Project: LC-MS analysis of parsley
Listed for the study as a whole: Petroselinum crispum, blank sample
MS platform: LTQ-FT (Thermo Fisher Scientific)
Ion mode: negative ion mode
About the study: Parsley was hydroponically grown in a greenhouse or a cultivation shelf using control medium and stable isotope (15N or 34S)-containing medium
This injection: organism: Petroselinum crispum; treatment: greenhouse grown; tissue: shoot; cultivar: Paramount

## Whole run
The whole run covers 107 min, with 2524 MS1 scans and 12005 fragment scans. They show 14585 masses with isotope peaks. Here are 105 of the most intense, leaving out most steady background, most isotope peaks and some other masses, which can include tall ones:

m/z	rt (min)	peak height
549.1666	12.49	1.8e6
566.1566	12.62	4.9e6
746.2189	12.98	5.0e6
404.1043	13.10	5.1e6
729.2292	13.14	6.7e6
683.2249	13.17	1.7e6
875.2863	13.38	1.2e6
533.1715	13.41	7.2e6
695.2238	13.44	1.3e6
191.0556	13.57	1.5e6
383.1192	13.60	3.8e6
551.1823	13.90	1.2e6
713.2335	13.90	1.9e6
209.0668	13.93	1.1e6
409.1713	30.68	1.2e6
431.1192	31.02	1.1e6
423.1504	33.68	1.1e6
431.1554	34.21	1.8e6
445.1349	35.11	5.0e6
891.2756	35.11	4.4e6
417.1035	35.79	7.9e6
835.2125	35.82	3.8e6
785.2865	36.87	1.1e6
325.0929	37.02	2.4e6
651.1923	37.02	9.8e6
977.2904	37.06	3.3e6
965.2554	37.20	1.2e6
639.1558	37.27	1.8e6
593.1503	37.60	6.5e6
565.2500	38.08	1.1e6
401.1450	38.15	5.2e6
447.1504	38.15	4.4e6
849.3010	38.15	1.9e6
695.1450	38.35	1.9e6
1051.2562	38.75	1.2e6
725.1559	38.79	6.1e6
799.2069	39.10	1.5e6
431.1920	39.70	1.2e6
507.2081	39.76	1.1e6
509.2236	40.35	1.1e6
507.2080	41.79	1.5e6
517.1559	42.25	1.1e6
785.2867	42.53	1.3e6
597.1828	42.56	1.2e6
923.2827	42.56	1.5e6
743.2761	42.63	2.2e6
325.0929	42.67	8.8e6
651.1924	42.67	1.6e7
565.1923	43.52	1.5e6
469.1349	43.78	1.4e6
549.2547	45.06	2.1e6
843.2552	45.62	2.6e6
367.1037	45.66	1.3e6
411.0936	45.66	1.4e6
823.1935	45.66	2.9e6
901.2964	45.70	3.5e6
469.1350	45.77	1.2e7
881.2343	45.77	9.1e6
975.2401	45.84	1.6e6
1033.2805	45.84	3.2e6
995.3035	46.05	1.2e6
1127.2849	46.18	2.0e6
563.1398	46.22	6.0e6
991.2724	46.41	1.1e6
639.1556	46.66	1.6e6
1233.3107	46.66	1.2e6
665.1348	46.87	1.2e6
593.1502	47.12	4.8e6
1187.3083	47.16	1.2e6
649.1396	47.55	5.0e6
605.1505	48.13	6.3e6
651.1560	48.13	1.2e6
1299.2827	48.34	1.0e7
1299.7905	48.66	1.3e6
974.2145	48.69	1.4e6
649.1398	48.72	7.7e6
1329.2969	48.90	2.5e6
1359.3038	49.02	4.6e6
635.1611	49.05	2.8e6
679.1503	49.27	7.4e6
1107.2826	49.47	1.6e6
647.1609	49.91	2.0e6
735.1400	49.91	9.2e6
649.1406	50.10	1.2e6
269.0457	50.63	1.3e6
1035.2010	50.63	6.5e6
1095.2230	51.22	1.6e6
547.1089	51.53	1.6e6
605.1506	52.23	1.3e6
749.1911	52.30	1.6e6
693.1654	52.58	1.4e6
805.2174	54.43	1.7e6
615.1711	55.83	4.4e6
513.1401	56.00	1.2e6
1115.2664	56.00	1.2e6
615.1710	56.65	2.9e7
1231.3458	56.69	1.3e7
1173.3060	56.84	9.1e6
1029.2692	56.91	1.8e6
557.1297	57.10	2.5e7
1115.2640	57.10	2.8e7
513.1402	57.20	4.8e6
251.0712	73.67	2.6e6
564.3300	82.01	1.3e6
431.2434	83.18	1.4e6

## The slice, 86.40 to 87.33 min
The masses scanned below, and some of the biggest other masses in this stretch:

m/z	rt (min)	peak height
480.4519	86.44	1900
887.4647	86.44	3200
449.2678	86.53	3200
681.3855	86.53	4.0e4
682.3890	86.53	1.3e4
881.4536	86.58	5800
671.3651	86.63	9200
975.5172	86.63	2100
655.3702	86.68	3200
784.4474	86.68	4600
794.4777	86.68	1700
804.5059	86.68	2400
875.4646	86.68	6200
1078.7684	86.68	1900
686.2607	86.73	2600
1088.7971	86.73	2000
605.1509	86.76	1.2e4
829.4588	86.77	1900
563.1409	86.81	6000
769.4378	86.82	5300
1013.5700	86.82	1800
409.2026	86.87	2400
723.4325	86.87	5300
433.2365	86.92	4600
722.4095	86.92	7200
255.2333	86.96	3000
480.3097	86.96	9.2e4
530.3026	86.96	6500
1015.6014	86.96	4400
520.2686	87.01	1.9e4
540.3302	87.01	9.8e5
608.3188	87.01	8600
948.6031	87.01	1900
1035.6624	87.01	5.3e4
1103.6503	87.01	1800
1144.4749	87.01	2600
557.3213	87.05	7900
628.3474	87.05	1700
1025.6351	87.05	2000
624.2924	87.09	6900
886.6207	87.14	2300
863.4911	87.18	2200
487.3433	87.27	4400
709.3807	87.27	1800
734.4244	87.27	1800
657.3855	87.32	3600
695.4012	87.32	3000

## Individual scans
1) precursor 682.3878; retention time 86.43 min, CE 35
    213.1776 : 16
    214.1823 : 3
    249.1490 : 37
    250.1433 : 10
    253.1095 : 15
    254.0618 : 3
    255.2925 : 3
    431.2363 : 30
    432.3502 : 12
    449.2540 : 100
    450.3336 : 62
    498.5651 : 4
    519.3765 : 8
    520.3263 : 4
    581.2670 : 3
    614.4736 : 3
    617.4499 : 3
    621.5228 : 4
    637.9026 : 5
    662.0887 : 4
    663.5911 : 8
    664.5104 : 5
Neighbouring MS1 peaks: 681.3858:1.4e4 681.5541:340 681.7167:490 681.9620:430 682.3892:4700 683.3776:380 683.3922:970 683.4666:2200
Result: Ranked ion formulas (unconfirmed): C39H57NO7P- 0.53. Top candidate: [M-H]- of C39H58NO7P. Assuming C39H57NO7P-: fragment formulas: 450.3336 C23H49NO5P-, 432.3502 C27H46NO3-, 431.2363 C25H36O4P-, 249.1490 C15H21O3-. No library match.

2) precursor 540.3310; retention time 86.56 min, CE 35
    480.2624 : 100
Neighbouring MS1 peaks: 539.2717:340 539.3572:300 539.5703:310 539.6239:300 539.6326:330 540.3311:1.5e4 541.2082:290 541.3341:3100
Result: Best ion formula, uncertain: C25H51NO9P-. This scan alone may not settle the call. Much of the strong signal is not assigned to this ion.

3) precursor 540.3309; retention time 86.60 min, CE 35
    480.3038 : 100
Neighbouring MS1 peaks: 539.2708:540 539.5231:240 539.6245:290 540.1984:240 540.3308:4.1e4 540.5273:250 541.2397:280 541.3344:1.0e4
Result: Best ion formula, uncertain: C25H51NO9P-. This scan alone may not settle the call. Much of the strong signal is not assigned to this ion.

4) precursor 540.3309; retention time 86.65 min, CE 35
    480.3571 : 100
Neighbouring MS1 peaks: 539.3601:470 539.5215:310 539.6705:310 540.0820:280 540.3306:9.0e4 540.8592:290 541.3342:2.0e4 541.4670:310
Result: Best ion formula, uncertain: C25H51NO9P-. This scan alone may not settle the call.

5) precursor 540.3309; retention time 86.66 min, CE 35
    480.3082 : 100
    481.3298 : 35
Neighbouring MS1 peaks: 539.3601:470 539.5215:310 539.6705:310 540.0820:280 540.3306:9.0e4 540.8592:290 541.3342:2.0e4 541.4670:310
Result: Composition C25H51NO9P-; not identified further. Estimated probability 0.99. Likely class: Glycerophospholipids.
Assigned peaks: 480.3082 C23H47NO7P- (C2H4O2 lost); 481.3298 C24H50O7P- (CHNO2 lost)

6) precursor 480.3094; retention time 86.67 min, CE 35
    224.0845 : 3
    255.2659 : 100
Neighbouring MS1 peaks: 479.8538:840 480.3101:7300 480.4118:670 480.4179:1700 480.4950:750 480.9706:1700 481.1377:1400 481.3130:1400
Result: Appears at about the same time as scan 5, whose fragments include this mass, so it may be a piece broken off in the ion source. From this scan alone: Best ion formula, uncertain: C23H47NO7P-. This scan alone may not settle the call. Much of the strong signal is not assigned to this ion. The spectrum may be mixed.

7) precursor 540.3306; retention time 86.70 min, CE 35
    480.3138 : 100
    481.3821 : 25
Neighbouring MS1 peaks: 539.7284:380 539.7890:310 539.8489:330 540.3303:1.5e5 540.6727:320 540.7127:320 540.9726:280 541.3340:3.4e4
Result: Composition C25H51NO9P-; not identified further. This scan alone may not settle the call.

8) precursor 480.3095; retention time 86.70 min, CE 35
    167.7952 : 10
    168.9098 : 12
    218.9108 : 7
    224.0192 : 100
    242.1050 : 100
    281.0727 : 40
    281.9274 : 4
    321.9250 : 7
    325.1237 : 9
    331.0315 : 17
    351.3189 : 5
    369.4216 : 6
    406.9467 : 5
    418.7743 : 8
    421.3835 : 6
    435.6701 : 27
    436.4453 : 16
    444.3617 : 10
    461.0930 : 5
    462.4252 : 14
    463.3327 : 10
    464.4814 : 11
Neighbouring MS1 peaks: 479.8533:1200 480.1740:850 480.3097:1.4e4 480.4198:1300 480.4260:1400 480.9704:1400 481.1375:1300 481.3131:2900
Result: Appears at about the same time as scan 5, which has this ion among its fragments, so it may be a piece broken off in the ion source. From this scan alone: Best ion formula, uncertain: C23H47NO7P-. This scan alone may not settle the call.

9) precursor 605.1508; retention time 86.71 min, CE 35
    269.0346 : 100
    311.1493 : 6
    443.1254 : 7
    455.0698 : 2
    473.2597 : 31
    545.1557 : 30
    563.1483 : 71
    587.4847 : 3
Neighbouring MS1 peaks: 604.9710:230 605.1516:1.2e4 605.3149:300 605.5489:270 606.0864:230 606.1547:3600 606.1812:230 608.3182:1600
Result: Best ion formula, uncertain: C28H29O15-. This scan alone may not settle the call. Much of the strong signal is not assigned to this ion.

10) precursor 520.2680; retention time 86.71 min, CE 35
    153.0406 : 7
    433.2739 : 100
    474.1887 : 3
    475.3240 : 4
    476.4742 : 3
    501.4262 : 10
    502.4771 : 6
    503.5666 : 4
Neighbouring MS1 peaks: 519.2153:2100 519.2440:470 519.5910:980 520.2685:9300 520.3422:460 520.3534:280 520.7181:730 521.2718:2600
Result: Ranked ion formulas (unconfirmed): C24H43NO9P- 0.70; C31H38NO6- 0.12. Top candidate: [M-H]- of C24H44NO9P. Assuming C24H43NO9P-: peaks explained: 433.2739 C22H42O6P-, 153.0406 C4H9O6-. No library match.

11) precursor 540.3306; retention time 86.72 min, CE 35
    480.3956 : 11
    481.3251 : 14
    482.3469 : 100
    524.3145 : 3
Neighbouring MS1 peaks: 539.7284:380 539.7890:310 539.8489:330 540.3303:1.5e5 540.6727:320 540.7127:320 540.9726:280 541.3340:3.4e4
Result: Best ion formula, uncertain: C25H51NO9P-.

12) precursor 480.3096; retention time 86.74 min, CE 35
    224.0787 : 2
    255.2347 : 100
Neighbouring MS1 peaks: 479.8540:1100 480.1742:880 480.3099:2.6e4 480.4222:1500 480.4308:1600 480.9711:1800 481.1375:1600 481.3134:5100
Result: Elutes with scan 5, which has this ion among its fragments, so it may be a piece broken off in the ion source. Without that clue: Best ion formula, uncertain: C23H47NO7P-.

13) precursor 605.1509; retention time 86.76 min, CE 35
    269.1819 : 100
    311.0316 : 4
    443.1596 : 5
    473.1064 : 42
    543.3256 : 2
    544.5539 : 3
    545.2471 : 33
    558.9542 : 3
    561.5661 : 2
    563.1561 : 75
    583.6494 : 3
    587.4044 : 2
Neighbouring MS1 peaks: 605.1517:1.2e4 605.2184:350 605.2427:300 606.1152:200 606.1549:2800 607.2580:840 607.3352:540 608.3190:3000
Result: Best ion formula, uncertain: C28H29O15-. This scan alone may not settle the call. Much of the strong signal is not assigned to this ion.

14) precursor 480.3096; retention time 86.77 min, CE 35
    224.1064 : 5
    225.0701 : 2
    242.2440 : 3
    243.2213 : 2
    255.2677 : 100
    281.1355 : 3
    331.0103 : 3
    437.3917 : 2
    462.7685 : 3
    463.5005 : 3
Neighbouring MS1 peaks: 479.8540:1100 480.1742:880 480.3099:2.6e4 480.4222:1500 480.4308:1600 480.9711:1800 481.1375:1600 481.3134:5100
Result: Comes out with scan 5, whose fragments include this mass, so it may be a piece broken off in the ion source. Without that clue: Best ion formula, uncertain: C23H47NO7P-. This scan alone may not settle the call.

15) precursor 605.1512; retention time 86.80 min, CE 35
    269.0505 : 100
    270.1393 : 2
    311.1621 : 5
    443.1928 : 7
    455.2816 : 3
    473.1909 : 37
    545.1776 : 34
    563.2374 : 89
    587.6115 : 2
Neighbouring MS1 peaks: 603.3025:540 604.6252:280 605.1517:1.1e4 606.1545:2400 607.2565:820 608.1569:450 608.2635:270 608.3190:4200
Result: Best ion formula, uncertain: C28H29O15-. This scan alone may not settle the call. Much of the strong signal is not assigned to this ion.

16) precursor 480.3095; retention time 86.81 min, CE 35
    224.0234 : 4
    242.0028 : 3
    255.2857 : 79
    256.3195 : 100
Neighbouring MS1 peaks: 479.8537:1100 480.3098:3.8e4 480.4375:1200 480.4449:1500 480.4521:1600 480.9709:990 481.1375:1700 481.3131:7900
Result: Elutes with scan 5, whose fragments include this mass, so it may be a piece formed before the scan. Going by this scan only: Best ion formula, uncertain: C23H47NO7P-. This scan alone may not settle the call. Much of the strong signal is not assigned to this ion.

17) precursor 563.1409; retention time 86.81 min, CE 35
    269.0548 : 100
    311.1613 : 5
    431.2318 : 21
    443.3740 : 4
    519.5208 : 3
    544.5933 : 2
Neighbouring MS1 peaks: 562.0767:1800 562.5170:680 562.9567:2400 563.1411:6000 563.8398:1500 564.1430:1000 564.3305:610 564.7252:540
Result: Composition C26H27O14-; not identified further. This scan alone may not settle the call. Much of the strong signal is not assigned to this ion.

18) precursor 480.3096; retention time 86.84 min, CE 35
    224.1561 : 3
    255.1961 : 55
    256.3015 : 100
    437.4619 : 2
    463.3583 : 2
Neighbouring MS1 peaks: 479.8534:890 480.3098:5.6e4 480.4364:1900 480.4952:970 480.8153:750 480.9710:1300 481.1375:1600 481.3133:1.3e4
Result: Appears at about the same time as scan 5, which has this ion among its fragments, so it may be a piece broken off in the ion source. Without that clue: Best ion formula, uncertain: C23H47NO7P-. This scan alone may not settle the call. Estimated probability 0.71.
Structure candidates for C23H48NO7P [M-H]-, most likely first: CCCCCCCCCCCCCCCC(=O)OCC(O)COP(=O)(O)OCCN(C)C: 7%; CCCCCCCCCCCCCCCC(=O)OC(COCC)COP(=O)(O)OCCN: 4%; none of these: 89%
Assigned peaks: 255.1961 C15H27O3-; 256.3015 C17H38N-

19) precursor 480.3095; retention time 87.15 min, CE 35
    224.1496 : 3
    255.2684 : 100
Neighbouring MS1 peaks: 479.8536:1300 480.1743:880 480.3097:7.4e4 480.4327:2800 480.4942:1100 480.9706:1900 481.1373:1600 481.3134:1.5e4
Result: This mass peaks at the same time as that of scan 5, which has this ion among its fragments, so it may be a piece broken off in the ion source. From this scan alone: Best ion formula, uncertain: C23H47NO7P-. Estimated probability 0.64.
Assigned peaks: 255.2684 C17H35O-

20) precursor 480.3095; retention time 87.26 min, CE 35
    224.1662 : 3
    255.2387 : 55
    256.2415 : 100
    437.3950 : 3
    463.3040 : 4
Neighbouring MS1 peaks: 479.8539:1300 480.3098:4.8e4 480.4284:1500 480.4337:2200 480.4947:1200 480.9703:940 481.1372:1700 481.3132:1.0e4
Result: This mass peaks at the same time as that of scan 5, whose fragments include this mass, so it may be a piece broken off in the ion source. From this scan alone: Best ion formula, uncertain: C23H47NO7P-. Estimated probability 0.68.

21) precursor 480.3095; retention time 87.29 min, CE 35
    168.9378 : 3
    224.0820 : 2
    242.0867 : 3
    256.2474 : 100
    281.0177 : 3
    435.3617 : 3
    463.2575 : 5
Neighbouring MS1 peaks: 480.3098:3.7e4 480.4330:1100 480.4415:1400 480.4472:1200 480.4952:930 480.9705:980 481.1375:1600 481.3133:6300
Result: This mass peaks at the same time as that of scan 5, which has this ion among its fragments, so it may be a piece broken off in the ion source. From this scan alone: Best ion formula, uncertain: C23H47NO7P-. This scan alone may not settle the call. Much of the strong signal is not assigned to this ion.

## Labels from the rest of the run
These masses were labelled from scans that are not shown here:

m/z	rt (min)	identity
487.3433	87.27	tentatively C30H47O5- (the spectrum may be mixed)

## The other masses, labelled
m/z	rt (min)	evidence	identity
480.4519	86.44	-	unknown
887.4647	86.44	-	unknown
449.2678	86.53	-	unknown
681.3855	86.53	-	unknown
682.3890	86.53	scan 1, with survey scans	probably an isotope peak of 681.3855
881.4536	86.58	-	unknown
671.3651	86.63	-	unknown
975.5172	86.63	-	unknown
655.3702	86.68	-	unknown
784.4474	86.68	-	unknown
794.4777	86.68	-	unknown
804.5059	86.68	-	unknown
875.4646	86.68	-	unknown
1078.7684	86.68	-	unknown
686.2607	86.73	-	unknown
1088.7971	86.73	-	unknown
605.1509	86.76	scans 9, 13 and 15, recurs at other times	tentatively C28H29O15- (the spectrum may be mixed) (perhaps background, or a peak's tail)
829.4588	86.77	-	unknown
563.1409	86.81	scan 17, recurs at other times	probably C26H27O14- (the spectrum may be mixed) (perhaps background, or a peak's tail)
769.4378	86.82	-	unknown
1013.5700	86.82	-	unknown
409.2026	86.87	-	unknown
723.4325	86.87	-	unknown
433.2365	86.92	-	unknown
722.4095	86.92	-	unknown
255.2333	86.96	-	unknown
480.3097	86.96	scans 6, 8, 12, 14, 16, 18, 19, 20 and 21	tentatively C23H47NO7P- (the spectrum may be mixed)
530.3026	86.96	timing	probably [M+Cl]- of the molecule that gives 540.3302 (tentatively C24H50NO7P)
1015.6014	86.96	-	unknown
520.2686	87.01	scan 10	unknown
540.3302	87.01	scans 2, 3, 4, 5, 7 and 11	tentatively C25H51NO9P- (the spectrum may be mixed), which with 530.3026, 557.3213 and 608.3188 fits [M+HCOO]- of C24H50NO7P
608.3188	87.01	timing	probably [M+HCOO+HCOONa]- of the molecule that gives 540.3302 (tentatively C24H50NO7P)
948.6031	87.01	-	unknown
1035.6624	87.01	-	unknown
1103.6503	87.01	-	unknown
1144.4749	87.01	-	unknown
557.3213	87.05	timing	probably [M+NO3]- of the molecule that gives 540.3302 (tentatively C24H50NO7P)
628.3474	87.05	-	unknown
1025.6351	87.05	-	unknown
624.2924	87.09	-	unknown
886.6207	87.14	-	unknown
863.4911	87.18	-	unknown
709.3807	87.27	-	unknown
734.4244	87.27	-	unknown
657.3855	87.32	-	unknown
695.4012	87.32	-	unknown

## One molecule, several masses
- At 87.01 min, 4 masses probably come from one molecule, C24H50NO7P: 540.3302 [M+HCOO]-, 530.3026 [M+Cl]-, 557.3213 [M+NO3]- and 608.3188 [M+HCOO+HCOONa]-.